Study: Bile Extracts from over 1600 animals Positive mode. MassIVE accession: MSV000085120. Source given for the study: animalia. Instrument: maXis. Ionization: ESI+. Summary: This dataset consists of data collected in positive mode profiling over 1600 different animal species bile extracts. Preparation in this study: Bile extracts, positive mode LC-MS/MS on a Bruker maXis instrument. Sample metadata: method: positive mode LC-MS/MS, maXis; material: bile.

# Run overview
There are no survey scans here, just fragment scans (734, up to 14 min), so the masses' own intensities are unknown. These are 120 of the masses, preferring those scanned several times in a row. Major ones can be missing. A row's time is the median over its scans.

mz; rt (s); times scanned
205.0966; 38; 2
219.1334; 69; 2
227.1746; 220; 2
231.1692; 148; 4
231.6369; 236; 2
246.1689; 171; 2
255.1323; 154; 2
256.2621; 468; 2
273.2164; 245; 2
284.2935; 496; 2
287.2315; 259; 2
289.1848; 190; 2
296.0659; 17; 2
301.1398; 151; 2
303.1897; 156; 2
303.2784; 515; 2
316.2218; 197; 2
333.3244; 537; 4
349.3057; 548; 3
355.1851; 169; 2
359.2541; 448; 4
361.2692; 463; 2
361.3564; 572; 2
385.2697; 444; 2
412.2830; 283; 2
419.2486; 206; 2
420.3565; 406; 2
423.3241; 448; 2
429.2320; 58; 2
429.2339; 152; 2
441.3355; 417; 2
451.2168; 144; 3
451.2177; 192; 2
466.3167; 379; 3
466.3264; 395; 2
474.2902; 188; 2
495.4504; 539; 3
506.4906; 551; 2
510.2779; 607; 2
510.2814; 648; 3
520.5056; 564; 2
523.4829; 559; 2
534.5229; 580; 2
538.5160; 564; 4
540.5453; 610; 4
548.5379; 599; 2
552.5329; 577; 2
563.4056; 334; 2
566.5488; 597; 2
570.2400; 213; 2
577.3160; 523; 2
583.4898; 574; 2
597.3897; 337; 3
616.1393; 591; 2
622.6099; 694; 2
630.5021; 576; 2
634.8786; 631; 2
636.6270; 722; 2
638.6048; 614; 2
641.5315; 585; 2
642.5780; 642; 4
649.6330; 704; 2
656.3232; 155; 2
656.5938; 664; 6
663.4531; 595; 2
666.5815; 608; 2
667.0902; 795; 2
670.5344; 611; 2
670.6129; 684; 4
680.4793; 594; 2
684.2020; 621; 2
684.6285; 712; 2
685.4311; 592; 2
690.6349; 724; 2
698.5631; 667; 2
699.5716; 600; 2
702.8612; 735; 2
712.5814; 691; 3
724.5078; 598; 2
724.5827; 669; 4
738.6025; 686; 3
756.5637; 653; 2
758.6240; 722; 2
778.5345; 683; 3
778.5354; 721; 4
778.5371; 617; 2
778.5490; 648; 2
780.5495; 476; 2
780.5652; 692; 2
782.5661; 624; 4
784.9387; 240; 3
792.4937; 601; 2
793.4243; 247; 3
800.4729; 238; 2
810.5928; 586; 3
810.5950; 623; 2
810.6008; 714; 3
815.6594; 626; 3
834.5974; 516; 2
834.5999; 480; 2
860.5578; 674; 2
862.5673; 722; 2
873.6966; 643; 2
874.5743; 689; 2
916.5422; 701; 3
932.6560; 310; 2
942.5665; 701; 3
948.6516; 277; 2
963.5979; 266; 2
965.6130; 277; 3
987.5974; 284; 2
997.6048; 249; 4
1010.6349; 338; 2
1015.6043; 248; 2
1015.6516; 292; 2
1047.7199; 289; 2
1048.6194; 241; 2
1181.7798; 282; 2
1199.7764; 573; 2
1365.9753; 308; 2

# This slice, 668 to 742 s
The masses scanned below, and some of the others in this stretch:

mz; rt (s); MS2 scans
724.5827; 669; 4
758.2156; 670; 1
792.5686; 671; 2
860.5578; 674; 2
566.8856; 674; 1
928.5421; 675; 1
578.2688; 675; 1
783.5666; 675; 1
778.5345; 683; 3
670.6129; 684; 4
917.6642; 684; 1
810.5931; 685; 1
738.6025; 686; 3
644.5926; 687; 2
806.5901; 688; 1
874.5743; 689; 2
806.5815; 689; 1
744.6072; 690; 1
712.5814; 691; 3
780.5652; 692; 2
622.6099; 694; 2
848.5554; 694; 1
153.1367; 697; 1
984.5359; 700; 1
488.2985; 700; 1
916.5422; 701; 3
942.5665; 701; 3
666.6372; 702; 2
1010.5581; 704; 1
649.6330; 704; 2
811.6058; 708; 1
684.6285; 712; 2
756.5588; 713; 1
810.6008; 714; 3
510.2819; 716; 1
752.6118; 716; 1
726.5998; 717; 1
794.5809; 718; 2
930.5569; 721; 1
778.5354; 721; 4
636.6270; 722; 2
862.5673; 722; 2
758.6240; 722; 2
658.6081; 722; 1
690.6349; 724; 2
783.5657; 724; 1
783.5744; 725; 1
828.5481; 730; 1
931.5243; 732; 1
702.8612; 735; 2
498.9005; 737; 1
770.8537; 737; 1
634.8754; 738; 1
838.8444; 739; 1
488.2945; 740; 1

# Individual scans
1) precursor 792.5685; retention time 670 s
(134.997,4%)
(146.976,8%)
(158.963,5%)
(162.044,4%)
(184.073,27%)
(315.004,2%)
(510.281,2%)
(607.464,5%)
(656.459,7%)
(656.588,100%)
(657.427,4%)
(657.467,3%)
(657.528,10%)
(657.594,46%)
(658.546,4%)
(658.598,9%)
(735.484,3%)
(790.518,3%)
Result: C42H83NO10P+; most likely C42H82NO10P as [M+H]+. No structure assigned. This scan alone may not settle the call. (p = 0.73).
Peak assignments:
  184.073: C5H15NO4P+
  607.464: C33H68O7P+
  658.546: C38H77NO5P+

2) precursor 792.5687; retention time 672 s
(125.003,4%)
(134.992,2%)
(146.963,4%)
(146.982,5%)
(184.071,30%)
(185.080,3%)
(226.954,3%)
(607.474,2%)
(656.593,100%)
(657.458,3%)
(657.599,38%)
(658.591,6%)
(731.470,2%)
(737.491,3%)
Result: C42H83NO10P+; most likely C42H82NO10P as [M+H]+. No structure assigned. (p = 0.75). Class: Glycerophospholipids. This scan alone may not settle the call.
Peak assignments:
  146.982: C4H4O4P+
  184.071: C5H15NO4P+

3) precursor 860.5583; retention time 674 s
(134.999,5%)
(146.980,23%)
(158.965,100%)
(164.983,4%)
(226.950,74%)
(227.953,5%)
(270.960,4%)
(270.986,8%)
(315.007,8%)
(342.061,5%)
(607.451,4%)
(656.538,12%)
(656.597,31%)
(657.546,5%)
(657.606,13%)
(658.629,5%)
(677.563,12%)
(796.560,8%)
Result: Tentative composition C43H84NNaO12P+. This ion alone may not settle the call.

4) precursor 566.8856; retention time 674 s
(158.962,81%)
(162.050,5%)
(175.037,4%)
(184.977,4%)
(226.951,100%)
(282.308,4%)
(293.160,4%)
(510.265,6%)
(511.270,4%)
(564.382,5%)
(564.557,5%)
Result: Likely salt cluster ion. (p = 0.86)

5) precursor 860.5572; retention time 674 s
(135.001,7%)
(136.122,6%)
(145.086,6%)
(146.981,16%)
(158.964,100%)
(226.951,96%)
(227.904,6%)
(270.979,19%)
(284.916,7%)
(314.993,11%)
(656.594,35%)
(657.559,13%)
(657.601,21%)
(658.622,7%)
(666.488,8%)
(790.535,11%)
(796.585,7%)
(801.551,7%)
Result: Tentative composition C43H84NNaO12P+. This ion alone may not settle the call.

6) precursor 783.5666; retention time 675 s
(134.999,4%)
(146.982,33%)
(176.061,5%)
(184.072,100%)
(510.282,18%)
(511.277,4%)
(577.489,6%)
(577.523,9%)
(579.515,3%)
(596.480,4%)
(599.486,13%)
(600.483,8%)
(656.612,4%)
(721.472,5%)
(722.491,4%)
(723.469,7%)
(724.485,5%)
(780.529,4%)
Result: Tentative composition C42H82NNaO8P+. The selected precursor is its M+1 isotope peak. (p = 0.72)

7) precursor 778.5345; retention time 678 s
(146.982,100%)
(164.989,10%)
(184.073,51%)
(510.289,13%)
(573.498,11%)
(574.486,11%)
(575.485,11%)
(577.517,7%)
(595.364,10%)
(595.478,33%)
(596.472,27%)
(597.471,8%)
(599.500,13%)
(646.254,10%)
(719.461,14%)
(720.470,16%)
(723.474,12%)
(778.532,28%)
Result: Probably PC O-34:4;O, C42H78NO8P, as [M+Na]+. (p = 0.74).
Peak assignments:
  146.982: C2H5NaO4P+
  510.289: C25H46NNaO6P+
  719.461: C39H69NaO8P+ (C3H9N lost)
  778.532: precursor

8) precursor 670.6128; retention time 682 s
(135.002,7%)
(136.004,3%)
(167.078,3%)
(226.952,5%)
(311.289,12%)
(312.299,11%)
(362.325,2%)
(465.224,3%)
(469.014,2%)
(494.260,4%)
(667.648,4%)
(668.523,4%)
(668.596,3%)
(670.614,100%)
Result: Tentative composition C44H80NO3+. This scan alone may not settle the call.

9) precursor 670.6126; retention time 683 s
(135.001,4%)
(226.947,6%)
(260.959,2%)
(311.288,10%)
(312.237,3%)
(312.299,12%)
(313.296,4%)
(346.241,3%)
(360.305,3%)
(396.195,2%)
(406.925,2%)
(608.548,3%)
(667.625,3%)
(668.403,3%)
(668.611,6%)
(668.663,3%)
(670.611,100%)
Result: Tentative composition C44H80NO3+. This scan alone may not settle the call.

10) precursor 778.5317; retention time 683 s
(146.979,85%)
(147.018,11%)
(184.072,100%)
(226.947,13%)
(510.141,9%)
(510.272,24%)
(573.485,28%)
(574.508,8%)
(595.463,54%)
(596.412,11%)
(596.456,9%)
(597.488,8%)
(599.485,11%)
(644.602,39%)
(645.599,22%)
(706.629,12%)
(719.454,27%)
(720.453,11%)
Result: C44H77NO8P+; most likely C44H76NO8P as [M+H]+. No structure assigned. (p = 0.74).
Peak assignments:
  184.072: C5H15NO4P+
  573.485: C37H65O4+
  719.454: C41H68O8P+ (C3H9N lost)
  720.453: C40H67NO8P+ (C4H10 lost)

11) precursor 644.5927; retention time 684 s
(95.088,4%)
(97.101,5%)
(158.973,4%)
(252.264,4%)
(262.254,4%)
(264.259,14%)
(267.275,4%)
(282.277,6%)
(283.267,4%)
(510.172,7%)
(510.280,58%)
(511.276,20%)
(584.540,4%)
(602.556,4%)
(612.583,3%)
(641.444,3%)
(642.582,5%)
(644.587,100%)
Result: Tentative composition C40H79NNaO3+. This scan alone may not settle the call.

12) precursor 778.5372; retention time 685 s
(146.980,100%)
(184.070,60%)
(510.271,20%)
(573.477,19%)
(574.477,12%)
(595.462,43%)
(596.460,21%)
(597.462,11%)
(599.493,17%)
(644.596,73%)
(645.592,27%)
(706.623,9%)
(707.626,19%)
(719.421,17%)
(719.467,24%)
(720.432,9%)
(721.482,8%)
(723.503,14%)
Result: Composition C44H77NO8P+; not identified further.

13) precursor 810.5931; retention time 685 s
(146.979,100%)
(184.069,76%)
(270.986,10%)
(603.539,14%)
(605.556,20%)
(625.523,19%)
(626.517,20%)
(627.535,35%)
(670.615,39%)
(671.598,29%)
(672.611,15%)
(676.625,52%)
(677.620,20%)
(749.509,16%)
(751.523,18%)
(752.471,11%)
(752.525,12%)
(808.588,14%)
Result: Tentative composition C46H85NO8P+.

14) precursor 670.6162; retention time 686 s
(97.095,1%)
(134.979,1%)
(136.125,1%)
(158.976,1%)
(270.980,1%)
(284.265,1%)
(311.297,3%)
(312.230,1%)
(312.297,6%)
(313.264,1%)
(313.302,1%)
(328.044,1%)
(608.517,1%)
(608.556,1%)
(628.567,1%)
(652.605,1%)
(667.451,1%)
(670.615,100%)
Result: Tentative composition C44H80NO3+. This scan alone may not settle the call.

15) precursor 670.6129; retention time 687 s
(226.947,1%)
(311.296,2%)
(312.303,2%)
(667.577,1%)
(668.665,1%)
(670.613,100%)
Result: Tentative composition C44H80NO3+. This scan alone may not settle the call. (p = 0.76).
Peak assignments:
  311.296: C20H39O2+
  670.613: precursor

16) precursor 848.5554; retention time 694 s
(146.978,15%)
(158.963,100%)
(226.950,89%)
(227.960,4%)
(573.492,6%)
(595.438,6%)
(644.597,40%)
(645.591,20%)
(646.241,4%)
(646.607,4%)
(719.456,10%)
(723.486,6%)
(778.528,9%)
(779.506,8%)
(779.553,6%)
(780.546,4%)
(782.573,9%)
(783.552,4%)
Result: Tentative composition C46H84KNO8P+. This ion alone may not settle the call. (p = 0.55).
Peak assignments:
  226.950: C6H5KO5P+
  644.597: C42H78NO3+
  779.553: C45H80O8P+ (CH4KN lost)

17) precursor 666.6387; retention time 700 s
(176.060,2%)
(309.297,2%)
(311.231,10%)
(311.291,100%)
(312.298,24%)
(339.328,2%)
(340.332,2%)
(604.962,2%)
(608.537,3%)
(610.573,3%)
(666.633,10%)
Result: Tentative composition C42H84NO4+. (p = 0.72).
Peak assignments:
  311.291: C20H39O2+
  666.633: precursor

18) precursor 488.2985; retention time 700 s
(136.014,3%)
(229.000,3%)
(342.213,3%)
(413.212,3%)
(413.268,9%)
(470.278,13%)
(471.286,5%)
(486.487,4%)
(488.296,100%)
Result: Composition C26H43NNaO6+; not identified further.

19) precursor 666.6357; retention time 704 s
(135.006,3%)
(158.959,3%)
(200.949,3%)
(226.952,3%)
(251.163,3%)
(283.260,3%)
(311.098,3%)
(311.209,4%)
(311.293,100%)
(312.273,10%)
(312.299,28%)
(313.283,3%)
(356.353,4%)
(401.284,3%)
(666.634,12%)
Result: Tentatively dimethylbis[2-(octadecanoyloxy)ethyl]azanium, CCCCCCCCCCCCCCCCCC(=O)OCC[N+](C)(C)CCOC(=O)CCCCCCCCCCCCCCCCC or a related isomer (C42H84NO4, [M]+). (p = 0.53).
Peak assignments:
  311.293: C20H39O2+
  666.634: precursor

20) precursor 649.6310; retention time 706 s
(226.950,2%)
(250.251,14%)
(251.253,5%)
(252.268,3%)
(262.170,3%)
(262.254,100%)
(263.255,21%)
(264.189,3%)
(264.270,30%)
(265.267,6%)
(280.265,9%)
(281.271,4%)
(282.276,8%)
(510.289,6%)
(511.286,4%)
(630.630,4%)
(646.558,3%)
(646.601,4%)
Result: Tentative composition C42H82NO3+. The selected precursor is its M+1 isotope peak. (p = 0.61)

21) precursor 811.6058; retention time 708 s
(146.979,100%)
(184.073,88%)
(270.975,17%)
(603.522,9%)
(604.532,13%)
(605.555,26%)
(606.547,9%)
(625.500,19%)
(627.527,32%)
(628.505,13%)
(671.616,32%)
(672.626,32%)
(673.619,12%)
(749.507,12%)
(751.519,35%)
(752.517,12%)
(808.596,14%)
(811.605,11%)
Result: Formula: undetermined. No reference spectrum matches.

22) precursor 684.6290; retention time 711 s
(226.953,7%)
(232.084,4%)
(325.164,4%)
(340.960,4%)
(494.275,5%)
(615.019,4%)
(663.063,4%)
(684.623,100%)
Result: Tentative composition C45H82NO3+. This ion alone may not settle the call.

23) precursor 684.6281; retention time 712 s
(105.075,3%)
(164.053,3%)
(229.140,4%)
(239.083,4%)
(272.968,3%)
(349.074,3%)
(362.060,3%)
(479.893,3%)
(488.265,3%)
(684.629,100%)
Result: Tentative composition C45H82NO3+. This ion alone may not settle the call.

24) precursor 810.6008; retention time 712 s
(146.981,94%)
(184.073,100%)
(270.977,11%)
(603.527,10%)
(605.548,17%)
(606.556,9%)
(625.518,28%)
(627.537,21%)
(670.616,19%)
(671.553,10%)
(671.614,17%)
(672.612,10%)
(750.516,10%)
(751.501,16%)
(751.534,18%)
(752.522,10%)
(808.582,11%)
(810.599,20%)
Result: A weak lead: PC 38:4, C46H84NO8P, [M+H]+. (p = 0.58).
Peak assignments:
  605.548: C39H73O4+
  627.537: C41H71O4+
  752.522: C42H75NO8P+ (C4H10 lost)
  810.599: precursor

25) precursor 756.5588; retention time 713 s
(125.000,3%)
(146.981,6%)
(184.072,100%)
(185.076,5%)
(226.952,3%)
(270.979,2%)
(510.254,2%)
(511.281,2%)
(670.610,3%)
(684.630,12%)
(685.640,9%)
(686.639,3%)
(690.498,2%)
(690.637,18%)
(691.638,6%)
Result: C42H79NO8P+; most likely C42H78NO8P as [M+H]+. No structure assigned. This scan alone may not settle the call. (p = 0.84).
Peak assignments:
  184.072: C5H15NO4P+

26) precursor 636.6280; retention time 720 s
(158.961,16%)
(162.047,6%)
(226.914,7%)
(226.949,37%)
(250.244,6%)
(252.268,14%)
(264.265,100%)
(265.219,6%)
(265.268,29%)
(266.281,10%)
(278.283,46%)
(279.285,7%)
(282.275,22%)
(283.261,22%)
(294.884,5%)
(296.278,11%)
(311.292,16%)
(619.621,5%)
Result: Lipid: Cer 41:1;O2 (C41H81NO3, [M+H]+). Only the total of carbons and double bonds is known.
Peak assignments:
  252.268: C17H34N+
  264.265: C18H34N+
  266.281: C18H36N+
  278.283: C19H36N+
  282.275: C18H36NO+
  283.261: C18H35O2+
  311.292: C20H39O2+

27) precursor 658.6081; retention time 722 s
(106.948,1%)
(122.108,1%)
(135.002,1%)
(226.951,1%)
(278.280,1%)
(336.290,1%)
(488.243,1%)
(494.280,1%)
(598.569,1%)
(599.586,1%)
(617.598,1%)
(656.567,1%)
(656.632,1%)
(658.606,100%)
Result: Elutes with scan 26, and together they fit one molecule, C41H81NO3, as [M+H]+ there and [M+Na]+ here. Going by this scan only: Tentative composition C43H80NO3+. This scan alone may not settle the call.

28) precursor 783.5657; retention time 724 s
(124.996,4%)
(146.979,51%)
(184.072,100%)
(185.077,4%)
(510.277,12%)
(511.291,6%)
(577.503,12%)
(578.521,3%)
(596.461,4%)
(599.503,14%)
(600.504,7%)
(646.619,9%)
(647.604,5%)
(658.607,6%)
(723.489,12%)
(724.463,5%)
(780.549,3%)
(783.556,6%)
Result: Tentative composition C42H82NNaO8P+. The selected precursor is its M+1 isotope peak. (p = 0.83)

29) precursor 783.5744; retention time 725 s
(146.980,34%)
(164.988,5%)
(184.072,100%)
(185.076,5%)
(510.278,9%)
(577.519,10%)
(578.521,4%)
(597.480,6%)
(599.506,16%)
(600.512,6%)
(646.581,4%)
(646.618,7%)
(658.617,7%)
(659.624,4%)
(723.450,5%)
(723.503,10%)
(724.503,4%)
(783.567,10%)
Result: Tentative composition C42H82NNaO8P+. The selected precursor is its M+1 isotope peak. (p = 0.54)

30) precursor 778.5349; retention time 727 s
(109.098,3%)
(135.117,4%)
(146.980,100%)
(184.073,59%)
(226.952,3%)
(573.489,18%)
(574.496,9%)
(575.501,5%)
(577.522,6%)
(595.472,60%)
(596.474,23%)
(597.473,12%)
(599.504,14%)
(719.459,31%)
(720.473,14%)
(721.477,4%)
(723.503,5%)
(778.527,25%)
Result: C42H78NNaO8P+; most likely C42H78NO8P as [M+Na]+. No structure assigned. (p = 0.85).
Peak assignments:
  135.117: C10H15+
  146.980: C2H5NaO4P+
  577.522: C37H69O4+
  719.459: C39H69NaO8P+ (C3H9N lost)
  778.527: precursor

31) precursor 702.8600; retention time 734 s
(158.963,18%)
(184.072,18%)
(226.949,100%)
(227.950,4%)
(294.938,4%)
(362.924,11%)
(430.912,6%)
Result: Likely salt cluster ion. (p = 0.82)

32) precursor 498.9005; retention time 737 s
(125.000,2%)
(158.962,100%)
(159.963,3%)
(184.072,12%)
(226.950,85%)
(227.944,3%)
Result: Likely salt cluster ion. This scan alone may not settle the call. (p = 0.74)

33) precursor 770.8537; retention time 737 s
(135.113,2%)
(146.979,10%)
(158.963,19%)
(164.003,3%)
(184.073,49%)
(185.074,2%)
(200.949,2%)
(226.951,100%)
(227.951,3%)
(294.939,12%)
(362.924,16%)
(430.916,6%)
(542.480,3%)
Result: Likely salt cluster ion. (p = 0.90)

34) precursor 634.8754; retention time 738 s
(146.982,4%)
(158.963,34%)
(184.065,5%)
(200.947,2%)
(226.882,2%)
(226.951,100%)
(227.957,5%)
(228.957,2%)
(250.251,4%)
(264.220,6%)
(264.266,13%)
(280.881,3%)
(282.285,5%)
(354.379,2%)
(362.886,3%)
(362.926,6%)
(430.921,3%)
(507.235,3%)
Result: Likely salt cluster ion. This scan alone may not settle the call. (p = 0.78)

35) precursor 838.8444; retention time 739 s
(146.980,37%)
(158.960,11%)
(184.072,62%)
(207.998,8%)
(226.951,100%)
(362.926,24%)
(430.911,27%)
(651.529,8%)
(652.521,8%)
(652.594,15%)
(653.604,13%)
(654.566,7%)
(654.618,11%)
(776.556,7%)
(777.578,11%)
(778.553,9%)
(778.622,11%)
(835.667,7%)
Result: Likely salt cluster ion. This scan alone may not settle the call. (p = 0.80)

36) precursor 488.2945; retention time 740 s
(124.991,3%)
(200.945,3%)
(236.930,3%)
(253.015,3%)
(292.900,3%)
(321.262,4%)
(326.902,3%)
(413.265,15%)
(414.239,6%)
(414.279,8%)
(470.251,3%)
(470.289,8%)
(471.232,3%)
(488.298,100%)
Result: Tentatively glycocholic acid, CC(CCC(=O)NCC(=O)O)C1CCC2C3C(O)CC4CC(O)CCC4(C)C3CC(O)C12C or a related isomer (C26H43NO6, [M+Na]+).

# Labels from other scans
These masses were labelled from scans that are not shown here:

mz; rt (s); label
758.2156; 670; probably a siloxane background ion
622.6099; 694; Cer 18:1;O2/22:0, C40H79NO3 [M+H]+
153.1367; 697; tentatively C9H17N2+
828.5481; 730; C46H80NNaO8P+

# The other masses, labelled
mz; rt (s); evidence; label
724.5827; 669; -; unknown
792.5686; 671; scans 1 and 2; probably C42H82NO10P [M+H]+
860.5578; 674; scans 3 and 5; tentatively C43H84NNaO12P+
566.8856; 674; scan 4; probably a salt cluster ion
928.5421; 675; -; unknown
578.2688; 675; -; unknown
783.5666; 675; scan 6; perhaps an isotope peak of C42H82NNaO8P+
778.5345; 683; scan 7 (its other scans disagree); likely PC O-34:4;O, C42H78NO8P [M+Na]+
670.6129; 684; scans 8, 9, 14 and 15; tentatively C44H80NO3+
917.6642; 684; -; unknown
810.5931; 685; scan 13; tentatively C46H85NO8P+
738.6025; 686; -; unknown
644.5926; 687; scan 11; tentatively C40H79NNaO3+
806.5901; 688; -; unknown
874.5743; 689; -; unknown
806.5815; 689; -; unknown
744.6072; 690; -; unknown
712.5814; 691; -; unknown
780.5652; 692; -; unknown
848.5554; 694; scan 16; tentatively C46H84KNO8P+
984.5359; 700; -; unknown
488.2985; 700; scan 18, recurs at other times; probably C26H43NNaO6+ (perhaps background, or a peak's tail)
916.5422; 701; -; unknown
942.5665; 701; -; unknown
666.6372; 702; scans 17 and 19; tentatively dimethylbis[2-(octadecanoyloxy)ethyl]azanium or an isomer, C42H84NO4 [M]+, usually a lab contaminant
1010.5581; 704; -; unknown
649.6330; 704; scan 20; perhaps an isotope peak of C42H82NO3+
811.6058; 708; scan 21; unknown
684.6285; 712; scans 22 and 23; tentatively C45H82NO3+
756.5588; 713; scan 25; probably C42H78NO8P [M+H]+
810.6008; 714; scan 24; tentatively PC 38:4, C46H84NO8P [M+H]+
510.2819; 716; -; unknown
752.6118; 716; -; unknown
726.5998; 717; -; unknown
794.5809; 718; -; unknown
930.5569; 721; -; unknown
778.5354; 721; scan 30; probably C42H78NO8P [M+Na]+
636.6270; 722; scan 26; Cer 41:1;O2, C41H81NO3 [M+H]+
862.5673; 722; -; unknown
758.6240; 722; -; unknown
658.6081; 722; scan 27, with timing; tentatively C43H80NO3+, though it may just be [M+Na]+ of the molecule that gives 636.6270 (Cer 41:1;O2)
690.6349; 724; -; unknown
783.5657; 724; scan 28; perhaps an isotope peak of C42H82NNaO8P+
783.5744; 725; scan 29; perhaps an isotope peak of C42H82NNaO8P+
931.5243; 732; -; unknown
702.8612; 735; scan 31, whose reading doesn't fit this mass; unknown
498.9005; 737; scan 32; probably a salt cluster ion
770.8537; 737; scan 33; probably a salt cluster ion
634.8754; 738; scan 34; probably a salt cluster ion
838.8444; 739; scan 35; probably a salt cluster ion
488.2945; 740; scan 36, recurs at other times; tentatively glycocholic acid or an isomer, C26H43NO6 [M+Na]+ (perhaps background, or a peak's tail)